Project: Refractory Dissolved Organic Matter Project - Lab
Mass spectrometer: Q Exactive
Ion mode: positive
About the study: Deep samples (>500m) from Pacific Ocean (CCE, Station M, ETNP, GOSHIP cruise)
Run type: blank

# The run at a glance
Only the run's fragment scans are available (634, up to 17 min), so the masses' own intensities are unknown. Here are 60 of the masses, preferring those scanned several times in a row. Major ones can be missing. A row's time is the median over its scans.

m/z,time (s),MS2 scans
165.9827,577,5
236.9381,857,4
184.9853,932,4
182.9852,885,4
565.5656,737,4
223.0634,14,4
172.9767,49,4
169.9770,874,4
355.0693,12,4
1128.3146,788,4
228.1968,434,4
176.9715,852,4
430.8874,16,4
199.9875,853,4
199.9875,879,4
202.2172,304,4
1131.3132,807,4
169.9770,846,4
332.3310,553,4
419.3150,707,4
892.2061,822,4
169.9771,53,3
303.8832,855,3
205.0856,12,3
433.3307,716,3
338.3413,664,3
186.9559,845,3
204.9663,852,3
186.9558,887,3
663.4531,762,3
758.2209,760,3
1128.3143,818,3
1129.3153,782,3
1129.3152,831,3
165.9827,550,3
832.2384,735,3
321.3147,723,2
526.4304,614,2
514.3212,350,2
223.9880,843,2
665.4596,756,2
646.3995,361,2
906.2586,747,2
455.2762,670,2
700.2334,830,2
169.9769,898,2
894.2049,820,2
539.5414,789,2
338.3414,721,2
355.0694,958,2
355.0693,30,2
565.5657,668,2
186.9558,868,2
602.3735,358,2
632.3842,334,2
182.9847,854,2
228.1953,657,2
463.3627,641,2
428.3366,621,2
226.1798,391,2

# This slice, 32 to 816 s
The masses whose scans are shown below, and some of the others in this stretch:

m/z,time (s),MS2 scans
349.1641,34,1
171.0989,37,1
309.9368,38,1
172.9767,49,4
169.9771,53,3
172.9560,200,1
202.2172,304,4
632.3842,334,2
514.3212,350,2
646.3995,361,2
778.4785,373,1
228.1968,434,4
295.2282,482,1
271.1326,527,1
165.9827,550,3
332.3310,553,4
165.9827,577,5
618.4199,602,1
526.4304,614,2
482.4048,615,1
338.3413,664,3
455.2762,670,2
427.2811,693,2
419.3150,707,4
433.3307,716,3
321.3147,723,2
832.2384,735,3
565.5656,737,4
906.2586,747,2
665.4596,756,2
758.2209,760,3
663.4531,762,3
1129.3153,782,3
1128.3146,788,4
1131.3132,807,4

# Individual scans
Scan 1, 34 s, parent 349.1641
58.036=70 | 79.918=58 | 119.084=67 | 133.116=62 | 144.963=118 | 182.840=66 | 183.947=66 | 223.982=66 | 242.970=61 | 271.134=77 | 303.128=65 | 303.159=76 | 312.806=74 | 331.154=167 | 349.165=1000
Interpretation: Ion formula probably C19H25O6+. The call may need more than this one scan.

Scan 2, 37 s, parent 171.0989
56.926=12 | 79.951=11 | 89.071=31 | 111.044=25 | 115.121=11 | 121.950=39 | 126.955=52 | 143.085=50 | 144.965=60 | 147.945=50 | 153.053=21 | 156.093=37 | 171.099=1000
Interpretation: Fragments with one fitting formula: 111.044 C6H7O2+.

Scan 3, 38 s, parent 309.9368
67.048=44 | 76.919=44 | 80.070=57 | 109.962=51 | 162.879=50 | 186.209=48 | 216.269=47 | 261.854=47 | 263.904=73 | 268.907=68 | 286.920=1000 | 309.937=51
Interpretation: Likely inorganic or metal-containing ion. Estimated probability 0.65.

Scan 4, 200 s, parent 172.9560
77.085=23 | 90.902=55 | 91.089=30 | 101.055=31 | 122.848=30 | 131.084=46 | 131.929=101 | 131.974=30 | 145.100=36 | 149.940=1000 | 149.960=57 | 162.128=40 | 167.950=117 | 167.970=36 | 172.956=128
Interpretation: Likely inorganic or metal-containing ion. Estimated probability 0.80.

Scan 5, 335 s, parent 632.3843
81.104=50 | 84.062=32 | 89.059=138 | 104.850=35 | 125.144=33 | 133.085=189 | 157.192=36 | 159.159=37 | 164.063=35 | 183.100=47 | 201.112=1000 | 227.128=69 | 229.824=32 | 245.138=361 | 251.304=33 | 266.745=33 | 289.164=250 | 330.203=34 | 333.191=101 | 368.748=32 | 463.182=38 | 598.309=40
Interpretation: Likely formula C28H54O14 ([M+NH4]+, ion C28H58NO14+). Estimated probability 0.94.
Fragment ions: 333.191 = C19H27NO4+•; 289.164 = C14H25O6+; 245.138 = C12H21O5+; 201.112 = C10H17O4+; 183.100 = C10H15O3+; 133.085 = C6H13O3+; 89.059 = C4H9O2+
Candidates for C28H54O14 [M+NH4]+, with the chance of each: 13% O=C(CCCCCCC(=O)OCCOCCOCCOCCOCCO)OCCOCCOCCOCCOCCO (in silico); 6% O=C(O)CCCCCCC(=O)OCCOCCOCCOCCOCCOCCOCCOCCOCCOCCO (in silico); 81% other

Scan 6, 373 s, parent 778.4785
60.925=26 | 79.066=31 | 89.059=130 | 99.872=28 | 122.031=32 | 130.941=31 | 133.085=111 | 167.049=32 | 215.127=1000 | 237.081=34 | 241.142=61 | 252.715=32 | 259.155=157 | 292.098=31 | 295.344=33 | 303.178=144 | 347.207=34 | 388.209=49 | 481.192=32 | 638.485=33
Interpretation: Likely formula C35H68O17 ([M+NH4]+, ion C35H72NO17+). Estimated probability 0.96.
Fragment ions: 388.209 = C22H30NO5+; 303.178 = C15H27O6+; 259.155 = C16H21NO2+•; 241.142 = C13H21O4+; 215.127 = C11H19O4+; 133.085 = C6H13O3+; 89.059 = C4H9O2+
Candidates for C35H68O17 [M+NH4]+, with the chance of each: 22% O=C(O)CCCCCCCC(=O)OCCOCCOCCOCCOCCOCCOCCOCCOCCOCCOCCOCCOCCO (in silico); 78% other

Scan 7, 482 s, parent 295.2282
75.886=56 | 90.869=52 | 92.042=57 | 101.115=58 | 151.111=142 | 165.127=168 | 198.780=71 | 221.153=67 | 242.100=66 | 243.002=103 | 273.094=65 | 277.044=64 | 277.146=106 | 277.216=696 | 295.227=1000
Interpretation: Fragments with one fitting formula: 165.127 C11H17O+.

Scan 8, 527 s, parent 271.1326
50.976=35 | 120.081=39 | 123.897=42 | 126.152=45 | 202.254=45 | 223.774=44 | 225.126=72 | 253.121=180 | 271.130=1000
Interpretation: Mass differences fit H2O to 253.121, CH2O2 to 225.126. Candidate ion formulas, none certain: C17H19O3+, score 0.91. The first would be C17H18O3 as [M+H]+. Under C17H19O3+: peaks explained: 253.121 C17H17O2+, 225.126 C16H17O+.

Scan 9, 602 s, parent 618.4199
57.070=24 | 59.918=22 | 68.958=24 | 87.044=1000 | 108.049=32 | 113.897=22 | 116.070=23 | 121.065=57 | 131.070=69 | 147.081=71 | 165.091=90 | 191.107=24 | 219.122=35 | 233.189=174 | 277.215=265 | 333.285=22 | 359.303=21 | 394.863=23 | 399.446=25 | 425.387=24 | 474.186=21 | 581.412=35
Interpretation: Likely formula C32H56O10 ([M+NH4]+, ion C32H60NO10+). Estimated probability 0.97.
Fragment ions: 277.215 = C18H29O2+; 233.189 = C16H25O+; 165.091 = C10H13O2+; 147.081 = C10H11O+; 131.070 = C6H11O3+; 121.065 = C8H9O+; 87.044 = C4H7O2+
Candidates for C32H56O10 [M+NH4]+, with the chance of each: 21% CCCCCCCCc1ccc(OCCOCCOCCOCCOCCOCCOCCOCCOC(C)=O)cc1; 5% CC(=O)OCCOCCOCCOCCOCCOCCOCCOCCOc1ccc(C(C)(C)CC(C)(C)C)cc1 (in silico); 74% other

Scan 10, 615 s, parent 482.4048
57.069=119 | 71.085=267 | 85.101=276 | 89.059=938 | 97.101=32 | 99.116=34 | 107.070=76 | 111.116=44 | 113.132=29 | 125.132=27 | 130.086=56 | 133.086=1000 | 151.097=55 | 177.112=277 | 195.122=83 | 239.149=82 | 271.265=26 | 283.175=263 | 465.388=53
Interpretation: Likely formula C25H52O7 ([M+NH4]+, ion C25H56NO7+). Estimated probability 0.95. Likely class: Organooxygen compounds.
Fragment ions: 283.175 = C12H27O7+; 239.149 = C10H23O6+; 195.122 = C8H19O5+; 151.097 = C6H15O4+; 111.116 = C8H15+; 107.070 = C4H11O3+; 85.101 = C6H13+; 71.085 = C5H11+; 57.069 = C4H9+

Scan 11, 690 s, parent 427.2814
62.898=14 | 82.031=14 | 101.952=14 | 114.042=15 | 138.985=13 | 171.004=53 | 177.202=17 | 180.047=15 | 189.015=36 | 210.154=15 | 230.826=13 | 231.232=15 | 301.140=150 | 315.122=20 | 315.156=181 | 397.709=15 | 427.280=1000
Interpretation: Likely formula C25H40O4 ([M+Na]+, ion C25H40NaO4+). Estimated probability 0.95. Likely class: Benzene and substituted derivatives.
Fragment ions: 427.280 = precursor; 315.156 = C17H24NaO4+; 301.140 = C16H22NaO4+; 189.015 = C8H6NaO4+

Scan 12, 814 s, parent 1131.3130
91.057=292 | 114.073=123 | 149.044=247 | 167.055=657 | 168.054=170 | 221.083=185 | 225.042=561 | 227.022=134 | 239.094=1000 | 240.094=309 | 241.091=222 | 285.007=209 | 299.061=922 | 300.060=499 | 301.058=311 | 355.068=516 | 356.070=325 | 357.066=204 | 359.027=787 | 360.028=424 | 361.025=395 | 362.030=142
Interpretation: Likely siloxane background ion. Estimated probability 0.95.

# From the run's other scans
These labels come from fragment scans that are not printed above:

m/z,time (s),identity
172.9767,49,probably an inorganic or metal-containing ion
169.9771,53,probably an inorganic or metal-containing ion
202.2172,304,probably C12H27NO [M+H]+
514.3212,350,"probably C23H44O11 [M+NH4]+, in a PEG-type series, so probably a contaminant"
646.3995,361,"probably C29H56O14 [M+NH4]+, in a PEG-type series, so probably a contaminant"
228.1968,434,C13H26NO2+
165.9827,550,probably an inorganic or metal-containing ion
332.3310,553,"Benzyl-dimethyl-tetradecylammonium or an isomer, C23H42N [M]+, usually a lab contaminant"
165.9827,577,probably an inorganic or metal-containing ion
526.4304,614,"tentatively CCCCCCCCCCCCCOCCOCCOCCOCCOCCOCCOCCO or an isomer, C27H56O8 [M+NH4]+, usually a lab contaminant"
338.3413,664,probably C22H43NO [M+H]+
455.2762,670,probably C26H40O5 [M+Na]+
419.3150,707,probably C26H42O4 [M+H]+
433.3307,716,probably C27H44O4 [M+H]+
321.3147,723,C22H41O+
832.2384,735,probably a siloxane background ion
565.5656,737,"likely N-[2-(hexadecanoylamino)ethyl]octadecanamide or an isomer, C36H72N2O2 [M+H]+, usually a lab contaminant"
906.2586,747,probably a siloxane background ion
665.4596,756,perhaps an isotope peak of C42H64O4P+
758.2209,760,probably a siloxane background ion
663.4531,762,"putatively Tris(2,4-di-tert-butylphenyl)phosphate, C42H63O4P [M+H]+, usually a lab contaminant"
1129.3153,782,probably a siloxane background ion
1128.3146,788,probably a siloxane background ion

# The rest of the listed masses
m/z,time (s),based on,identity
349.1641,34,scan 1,tentatively C19H25O6+
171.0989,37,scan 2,unassigned
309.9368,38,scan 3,probably an inorganic or metal-containing ion
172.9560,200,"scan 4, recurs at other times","probably an inorganic or metal-containing ion (perhaps background, or a peak's tail)"
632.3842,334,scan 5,probably C28H54O14 [M+NH4]+
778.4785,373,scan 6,"probably C35H68O17 [M+NH4]+, in a PEG-type series, so probably a contaminant"
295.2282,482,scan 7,unassigned
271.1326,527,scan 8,unassigned
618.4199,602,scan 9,probably C32H56O10 [M+NH4]+
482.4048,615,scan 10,probably C25H52O7 [M+NH4]+
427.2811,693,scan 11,probably C25H40O4 [M+Na]+
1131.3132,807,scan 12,probably a siloxane background ion